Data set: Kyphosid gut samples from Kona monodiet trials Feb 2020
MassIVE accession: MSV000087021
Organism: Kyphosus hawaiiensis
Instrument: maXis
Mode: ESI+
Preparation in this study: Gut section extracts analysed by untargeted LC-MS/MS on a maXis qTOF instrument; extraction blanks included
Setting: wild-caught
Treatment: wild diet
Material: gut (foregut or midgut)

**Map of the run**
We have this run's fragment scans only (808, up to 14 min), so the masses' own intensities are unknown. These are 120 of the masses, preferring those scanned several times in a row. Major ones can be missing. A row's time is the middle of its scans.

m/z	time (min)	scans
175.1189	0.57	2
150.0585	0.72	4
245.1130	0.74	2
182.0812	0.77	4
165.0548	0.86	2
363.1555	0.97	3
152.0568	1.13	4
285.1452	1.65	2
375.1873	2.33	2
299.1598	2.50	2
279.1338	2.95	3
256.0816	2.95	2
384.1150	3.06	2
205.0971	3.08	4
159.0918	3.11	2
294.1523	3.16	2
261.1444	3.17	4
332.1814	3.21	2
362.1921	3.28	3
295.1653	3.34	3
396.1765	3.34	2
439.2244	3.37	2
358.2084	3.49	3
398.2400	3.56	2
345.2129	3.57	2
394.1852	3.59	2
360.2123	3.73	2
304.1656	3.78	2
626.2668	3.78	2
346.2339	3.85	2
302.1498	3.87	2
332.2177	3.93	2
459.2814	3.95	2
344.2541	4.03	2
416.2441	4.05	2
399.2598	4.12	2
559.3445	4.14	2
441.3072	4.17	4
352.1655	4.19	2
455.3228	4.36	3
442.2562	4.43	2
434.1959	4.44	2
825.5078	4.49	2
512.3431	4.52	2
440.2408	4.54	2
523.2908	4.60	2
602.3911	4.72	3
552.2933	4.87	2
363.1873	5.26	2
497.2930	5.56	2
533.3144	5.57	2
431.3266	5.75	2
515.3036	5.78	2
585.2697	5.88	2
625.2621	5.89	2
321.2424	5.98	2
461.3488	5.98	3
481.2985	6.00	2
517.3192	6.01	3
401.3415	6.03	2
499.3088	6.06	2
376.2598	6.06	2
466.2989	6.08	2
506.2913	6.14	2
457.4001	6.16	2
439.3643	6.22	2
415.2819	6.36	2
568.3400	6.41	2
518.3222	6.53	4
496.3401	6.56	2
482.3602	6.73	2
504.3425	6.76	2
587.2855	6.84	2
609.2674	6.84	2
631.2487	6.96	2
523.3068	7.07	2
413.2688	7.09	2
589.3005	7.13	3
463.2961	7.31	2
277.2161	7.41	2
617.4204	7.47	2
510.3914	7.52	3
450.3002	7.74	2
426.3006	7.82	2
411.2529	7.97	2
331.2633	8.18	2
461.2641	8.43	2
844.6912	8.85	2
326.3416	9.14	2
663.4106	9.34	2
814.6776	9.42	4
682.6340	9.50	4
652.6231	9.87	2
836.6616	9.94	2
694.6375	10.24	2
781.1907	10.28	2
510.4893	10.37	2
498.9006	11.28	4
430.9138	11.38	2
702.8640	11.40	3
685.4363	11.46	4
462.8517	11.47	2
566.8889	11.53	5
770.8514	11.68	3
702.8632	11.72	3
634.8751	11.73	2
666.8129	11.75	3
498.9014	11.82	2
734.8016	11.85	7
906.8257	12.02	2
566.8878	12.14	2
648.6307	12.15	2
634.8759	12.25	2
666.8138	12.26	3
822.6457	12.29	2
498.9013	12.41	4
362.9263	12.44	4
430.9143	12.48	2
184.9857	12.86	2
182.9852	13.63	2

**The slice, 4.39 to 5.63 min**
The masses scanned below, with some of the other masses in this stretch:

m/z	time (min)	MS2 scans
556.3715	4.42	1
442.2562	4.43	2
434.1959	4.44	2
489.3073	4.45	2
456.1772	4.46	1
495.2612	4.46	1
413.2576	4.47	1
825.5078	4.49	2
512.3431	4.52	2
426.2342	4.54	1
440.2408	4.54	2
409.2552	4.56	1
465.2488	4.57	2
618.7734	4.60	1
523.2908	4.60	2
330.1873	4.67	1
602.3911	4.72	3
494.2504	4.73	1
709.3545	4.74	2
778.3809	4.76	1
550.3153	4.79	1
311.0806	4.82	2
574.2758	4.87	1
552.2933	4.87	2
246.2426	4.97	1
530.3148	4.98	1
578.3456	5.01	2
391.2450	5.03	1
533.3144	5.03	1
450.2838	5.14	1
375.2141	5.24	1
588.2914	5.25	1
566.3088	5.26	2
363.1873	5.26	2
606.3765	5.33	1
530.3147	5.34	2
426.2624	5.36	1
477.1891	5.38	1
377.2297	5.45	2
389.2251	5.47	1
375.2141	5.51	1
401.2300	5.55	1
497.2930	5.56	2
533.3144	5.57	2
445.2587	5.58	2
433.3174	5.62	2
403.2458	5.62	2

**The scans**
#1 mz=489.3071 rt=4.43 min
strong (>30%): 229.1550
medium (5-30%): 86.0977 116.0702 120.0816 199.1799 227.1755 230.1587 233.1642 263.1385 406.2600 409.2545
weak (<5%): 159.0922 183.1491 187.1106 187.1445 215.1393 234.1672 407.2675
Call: C26H41N4O5+; most likely C26H40N4O5 as [M+H]+. No structure assigned. This scan alone may not settle the call. Estimated probability 0.92.

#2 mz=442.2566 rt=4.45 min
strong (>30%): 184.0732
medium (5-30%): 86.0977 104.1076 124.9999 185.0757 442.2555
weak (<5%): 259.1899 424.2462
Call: Assigned product ions: 184.0732 C5H15NO4P+, 124.9999 C2H6O4P+, 104.1076 C5H14NO+. A weak lead: LPC 11:0;O, C19H40NO8P, [M+H]+. Estimated probability 0.62.

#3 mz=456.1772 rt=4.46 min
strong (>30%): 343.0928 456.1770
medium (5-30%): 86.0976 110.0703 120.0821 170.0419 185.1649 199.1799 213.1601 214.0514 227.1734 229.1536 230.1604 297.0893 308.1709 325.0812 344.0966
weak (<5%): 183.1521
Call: Ion formula C18H31N3NaO7S+; adduct and structure open. Another ion of the same compound would help confirm this.

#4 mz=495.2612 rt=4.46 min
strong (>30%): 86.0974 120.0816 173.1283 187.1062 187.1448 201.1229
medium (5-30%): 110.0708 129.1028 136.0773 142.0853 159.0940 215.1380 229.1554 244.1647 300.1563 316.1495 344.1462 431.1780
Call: Low-mass fragments fit 129.1028 C6H13N2O+, 120.0816 C8H10N+. Possible markers: 120.0816 (phenylalanine immonium).

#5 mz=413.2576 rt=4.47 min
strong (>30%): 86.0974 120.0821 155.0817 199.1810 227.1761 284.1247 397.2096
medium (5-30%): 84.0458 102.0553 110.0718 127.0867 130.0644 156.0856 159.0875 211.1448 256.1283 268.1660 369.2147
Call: Low-mass fragments fit 155.0817 C7H11N2O2+, 127.0867 C6H11N2O+, 110.0718 C5H8N3+, 102.0553 C4H8NO2+.

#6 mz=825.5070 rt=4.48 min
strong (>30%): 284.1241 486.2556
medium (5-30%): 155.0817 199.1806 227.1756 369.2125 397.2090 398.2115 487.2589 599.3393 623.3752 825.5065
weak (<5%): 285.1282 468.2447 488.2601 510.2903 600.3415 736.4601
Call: Best ion formula, uncertain: C39H69N8O11+. Estimated probability 0.76.

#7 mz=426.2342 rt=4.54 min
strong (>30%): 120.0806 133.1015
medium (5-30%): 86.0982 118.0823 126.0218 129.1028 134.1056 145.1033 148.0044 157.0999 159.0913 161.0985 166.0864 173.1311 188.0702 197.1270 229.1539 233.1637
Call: Low-mass fragments fit 133.1015 C10H13+, 129.1028 C6H13N2O+, 120.0806 C8H10N+. Possible markers: 120.0806 (phenylalanine immonium).

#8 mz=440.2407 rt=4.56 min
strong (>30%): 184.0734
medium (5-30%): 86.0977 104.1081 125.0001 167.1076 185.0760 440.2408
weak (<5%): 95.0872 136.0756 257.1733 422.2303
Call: Fragment formulas: 184.0734 C5H15NO4P+, 167.1076 C10H15O2+, 125.0001 C2H6O4P+, 104.1081 C5H14NO+. [M+H]+ of PC 11:0, C19H38NO8P. Estimated probability 0.95.

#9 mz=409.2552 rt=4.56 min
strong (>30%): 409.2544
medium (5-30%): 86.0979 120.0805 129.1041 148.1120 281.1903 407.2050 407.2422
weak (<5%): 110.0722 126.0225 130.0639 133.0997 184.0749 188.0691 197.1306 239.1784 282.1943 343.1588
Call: Low-mass fragments fit 148.1120 C10H14N+, 120.0805 C8H10N+. Possible markers: 120.0805 (phenylalanine immonium).

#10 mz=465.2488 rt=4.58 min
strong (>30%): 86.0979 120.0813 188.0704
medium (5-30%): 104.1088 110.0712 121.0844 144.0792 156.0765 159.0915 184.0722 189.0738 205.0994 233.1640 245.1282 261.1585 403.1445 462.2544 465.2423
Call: Assigned ions: 245.1282 C14H17N2O2+, 188.0704 C11H10NO2+, 159.0915 C10H11N2+, 156.0765 C6H10N3O2+, 120.0813 C8H10N+, 110.0712 C5H8N3+. C26H33N4O4+; most likely C26H32N4O4 as [M+H]+. No structure assigned. Estimated probability 0.96.
Chance of each structure for C26H32N4O4 [M+H]+:
- CC(C)CC(N)C(=O)NC(Cc1ccccc1)C(=O)NC(Cc1c[nH]c2ccccc12)C(=O)O: 0.24
- CC(C)CC(NC(=O)C(N)Cc1ccccc1)C(=O)NC(Cc1c[nH]c2ccccc12)C(=O)O: 0.14
- CCC(C)C(NC(=O)C(N)Cc1ccccc1)C(=O)NC(Cc1c[nH]c2ccccc12)C(=O)O: 0.03
- other: 0.59

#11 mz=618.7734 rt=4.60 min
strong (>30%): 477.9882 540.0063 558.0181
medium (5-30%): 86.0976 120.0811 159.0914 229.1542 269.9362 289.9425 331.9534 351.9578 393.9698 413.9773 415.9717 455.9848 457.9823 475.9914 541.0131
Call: Low-mass fragments fit 120.0811 C8H10N+.

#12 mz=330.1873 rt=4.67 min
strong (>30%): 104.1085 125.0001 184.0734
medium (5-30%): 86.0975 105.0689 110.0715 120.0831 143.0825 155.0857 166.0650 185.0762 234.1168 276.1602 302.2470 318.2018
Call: Low-mass fragments fit 155.0857 C12H11+, 110.0715 C5H8N3+.

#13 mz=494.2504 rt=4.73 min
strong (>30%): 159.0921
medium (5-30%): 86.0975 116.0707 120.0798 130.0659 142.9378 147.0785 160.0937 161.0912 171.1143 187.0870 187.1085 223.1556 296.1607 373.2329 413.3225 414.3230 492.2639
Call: Low-mass fragments fit 159.0921 C10H11N2+, 130.0659 C9H8N+, 116.0707 C5H10NO2+. Possible markers: 159.0921 (tryptophan immonium).

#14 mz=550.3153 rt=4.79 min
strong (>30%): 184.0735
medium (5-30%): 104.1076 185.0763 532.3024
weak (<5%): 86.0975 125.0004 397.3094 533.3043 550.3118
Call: C26H49NO9P+; most likely C26H48NO9P as [M+H]+. No structure assigned. Estimated probability 0.87.

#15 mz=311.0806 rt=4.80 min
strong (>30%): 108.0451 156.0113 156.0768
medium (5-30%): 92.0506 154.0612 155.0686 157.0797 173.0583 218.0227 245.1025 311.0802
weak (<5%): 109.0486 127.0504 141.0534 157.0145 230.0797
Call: [M+H]+ of C12H14N4O4S, probably Sulfadimethoxine, COc1cc(NS(=O)(=O)c2ccc(N)cc2)nc(OC)n1. Estimated probability 0.79. Class: Benzene and substituted derivatives.
Chance of each structure for C12H14N4O4S [M+H]+:
- Sulfadimethoxine, COc1cc(NS(=O)(=O)c2ccc(N)cc2)nc(OC)n1: 0.79
- sulphamoprine, COc1cc(OC)nc(NS(=O)(=O)c2ccc(N)cc2)n1: 0.09
- Sulfadoxine, COc1ncnc(NS(=O)(=O)c2ccc(N)cc2)c1OC: 0.05
- other: 0.07

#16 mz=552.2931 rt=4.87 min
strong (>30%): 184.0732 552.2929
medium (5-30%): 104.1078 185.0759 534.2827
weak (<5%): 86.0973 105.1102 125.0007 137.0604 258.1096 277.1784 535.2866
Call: Ranked ion formulas (unconfirmed): C30H43NNaO7+ 0.78. The first would be C30H43NO7 as [M+Na]+.

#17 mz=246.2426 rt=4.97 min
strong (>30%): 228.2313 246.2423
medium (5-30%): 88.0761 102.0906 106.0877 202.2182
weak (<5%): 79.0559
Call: Ion formula C14H32NO2+; adduct and structure open. This scan alone may not settle the call.

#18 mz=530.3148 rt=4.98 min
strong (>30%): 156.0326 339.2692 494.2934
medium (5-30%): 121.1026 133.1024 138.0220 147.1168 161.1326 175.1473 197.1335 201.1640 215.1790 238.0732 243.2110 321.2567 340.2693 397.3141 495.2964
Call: Fragment formulas: 494.2934 C27H44NO5S+, 339.2692 C24H35O+, 201.1640 C15H21+, 161.1326 C12H17+, 156.0326 C3H10NO4S+, 138.0220 C3H8NO3S+. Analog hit: a known compound | CC(CCC(=O)NC(CCS(=O)(=O)O)C(=O)O)C1CCC2C3C(O)CC4CC(O)CCC4(C)C3CCC12C | [M+H]+ | delta -27.9949 | -CO. Likely C27H47NO7S, observed as [M+H]+. Treat the relationship as a lead only.

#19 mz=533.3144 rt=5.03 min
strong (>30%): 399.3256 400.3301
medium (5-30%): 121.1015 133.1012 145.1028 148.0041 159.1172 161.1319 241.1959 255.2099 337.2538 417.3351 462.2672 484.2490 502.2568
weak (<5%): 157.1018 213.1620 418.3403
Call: Fragment formulas: 337.2538 C24H33O+, 241.1959 C18H25+, 159.1172 C12H15+. Ion formula C27H49O8S+; adduct and structure open.

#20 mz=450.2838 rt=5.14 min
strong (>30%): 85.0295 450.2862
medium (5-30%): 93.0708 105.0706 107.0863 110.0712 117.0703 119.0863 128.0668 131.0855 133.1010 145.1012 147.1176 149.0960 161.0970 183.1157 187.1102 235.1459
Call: Low-mass fragments fit 145.1012 C11H13+, 133.1010 C10H13+, 131.0855 C10H11+, 119.0863 C9H11+, 105.0706 C8H9+.

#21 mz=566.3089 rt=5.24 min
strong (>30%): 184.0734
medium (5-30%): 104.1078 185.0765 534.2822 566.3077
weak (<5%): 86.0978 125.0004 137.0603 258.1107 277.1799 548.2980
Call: Best ion formula, uncertain: C26H49NO10P+. Estimated probability 0.63.

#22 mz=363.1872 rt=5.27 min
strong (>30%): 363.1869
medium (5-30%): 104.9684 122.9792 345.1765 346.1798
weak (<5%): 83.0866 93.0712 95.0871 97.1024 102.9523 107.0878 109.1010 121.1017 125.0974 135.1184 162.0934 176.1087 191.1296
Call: Mass differences fit H2O to 345.1765. Low-mass fragments fit 121.1017 C9H13+, 109.1010 C8H13+.

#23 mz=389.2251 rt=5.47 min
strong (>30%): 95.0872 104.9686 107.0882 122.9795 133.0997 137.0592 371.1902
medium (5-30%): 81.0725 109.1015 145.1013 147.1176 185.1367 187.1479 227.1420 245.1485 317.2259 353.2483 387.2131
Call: Mass differences fit HCl to 353.2483. Low-mass fragments fit 147.1176 C11H15+, 145.1013 C11H13+, 109.1015 C8H13+.

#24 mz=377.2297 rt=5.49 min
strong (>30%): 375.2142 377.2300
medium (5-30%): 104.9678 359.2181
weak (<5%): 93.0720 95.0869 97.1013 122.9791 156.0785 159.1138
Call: C20H34NaO5+; most likely C20H34O5 as [M+Na]+. No structure assigned.

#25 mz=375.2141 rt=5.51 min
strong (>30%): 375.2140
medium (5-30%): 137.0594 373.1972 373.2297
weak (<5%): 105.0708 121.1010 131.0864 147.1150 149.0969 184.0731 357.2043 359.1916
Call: Mass differences fit H2O to 357.2043. C20H32NaO5+; most likely C20H32O5 as [M+Na]+. No structure assigned. This scan alone may not settle the call. Estimated probability 0.74.
Chance of each structure for C20H32O5 [M+Na]+:
- PGI2, CCCCCC(O)C=CC1C(O)CC2OC(=CCCCC(=O)O)CC21: 0.27
- CCCCCC(O)C=CC1C(O)CC2OCC(=CCCCC(=O)O)C21: 0.03
- other: 0.70

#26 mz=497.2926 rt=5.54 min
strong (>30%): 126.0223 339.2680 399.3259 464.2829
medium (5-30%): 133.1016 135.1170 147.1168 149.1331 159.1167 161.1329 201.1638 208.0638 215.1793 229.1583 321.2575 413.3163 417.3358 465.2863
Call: Mass differences fit SO3 to 417.3358. Ion formula C27H45O6S+; adduct and structure open. Estimated probability 0.98. Class: Steroids and steroid derivatives. This scan alone may not settle the call.

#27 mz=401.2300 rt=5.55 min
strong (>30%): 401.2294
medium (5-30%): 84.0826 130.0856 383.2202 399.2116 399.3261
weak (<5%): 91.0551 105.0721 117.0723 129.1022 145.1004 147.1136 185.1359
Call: Mass differences fit H2O to 383.2202. Low-mass fragments fit 147.1136 C6H15N2O2+, 129.1022 C6H13N2O+.

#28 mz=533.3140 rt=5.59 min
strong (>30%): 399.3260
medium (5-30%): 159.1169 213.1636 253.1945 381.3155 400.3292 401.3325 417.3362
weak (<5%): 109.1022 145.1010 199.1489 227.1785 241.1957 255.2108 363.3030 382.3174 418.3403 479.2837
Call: Assigned ions: 241.1957 C18H25+, 213.1636 C16H21+, 159.1169 C12H15+, 145.1010 C11H13+. Ion formula C27H49O8S+; adduct and structure open.

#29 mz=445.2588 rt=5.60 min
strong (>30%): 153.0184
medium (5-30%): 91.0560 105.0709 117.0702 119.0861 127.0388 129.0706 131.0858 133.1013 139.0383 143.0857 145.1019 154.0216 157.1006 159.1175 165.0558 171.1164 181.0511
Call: Fragment formulas: 153.0184 C7H5O4+, 145.1019 C11H13+, 133.1013 C10H13+, 131.0858 C10H11+, 127.0388 C6H7O3+, 117.0702 C9H9+. C26H37O6+; most likely C26H36O6 as [M+H]+. No structure assigned. Estimated probability 0.92.

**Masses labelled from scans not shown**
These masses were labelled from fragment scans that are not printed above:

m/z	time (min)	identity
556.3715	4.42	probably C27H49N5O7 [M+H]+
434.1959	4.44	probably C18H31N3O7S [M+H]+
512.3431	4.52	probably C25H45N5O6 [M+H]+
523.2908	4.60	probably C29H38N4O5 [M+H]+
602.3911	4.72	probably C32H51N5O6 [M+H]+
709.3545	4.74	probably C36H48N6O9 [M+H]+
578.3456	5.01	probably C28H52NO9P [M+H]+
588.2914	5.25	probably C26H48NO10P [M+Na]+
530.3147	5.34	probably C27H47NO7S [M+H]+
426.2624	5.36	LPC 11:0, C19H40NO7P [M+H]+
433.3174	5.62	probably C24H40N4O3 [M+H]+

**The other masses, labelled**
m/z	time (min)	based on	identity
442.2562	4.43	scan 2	tentatively LPC 11:0;O, C19H40NO8P [M+H]+
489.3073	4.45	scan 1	probably C26H40N4O5 [M+H]+
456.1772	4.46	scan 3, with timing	probably [M+Na]+ of the molecule that gives 434.1959 (C18H31N3O7S)
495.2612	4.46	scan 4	unknown
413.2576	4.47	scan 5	unknown
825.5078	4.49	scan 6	tentatively C39H69N8O11+
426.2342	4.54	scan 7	unknown
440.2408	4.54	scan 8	PC 11:0, C19H38NO8P [M+H]+
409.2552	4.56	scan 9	unknown
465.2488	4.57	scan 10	probably C26H32N4O4 [M+H]+
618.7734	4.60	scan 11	unknown
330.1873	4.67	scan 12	unknown
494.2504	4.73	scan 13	unknown
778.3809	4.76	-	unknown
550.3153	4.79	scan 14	probably C26H48NO9P [M+H]+
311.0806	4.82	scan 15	likely Sulfadimethoxine, C12H14N4O4S [M+H]+, often an added standard
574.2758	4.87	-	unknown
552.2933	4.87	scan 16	unknown
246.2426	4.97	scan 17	probably C14H32NO2+
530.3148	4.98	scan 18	probably C27H47NO7S [M+H]+
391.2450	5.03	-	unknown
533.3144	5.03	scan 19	probably C27H49O8S+
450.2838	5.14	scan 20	unknown
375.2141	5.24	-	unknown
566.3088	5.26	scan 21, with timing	probably [M+H]+ of the molecule that gives 588.2914 (C26H48NO10P)
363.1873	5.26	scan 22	unknown
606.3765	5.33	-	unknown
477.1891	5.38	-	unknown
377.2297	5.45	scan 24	probably C20H34O5 [M+Na]+
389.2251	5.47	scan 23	unknown
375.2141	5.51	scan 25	probably C20H32O5 [M+Na]+
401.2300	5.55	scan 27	unknown
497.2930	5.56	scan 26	probably C27H45O6S+
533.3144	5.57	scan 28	probably C27H49O8S+
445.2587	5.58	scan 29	probably C26H36O6 [M+H]+
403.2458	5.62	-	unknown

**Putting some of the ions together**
- At 4.44 min, 2 masses probably come from one molecule, C18H31N3O7S: 434.1959 [M+H]+ and 456.1772 [M+Na]+.
- At 5.25 min, 2 masses probably come from one molecule, C26H48NO10P: 588.2914 [M+Na]+ and 566.3088 [M+H]+.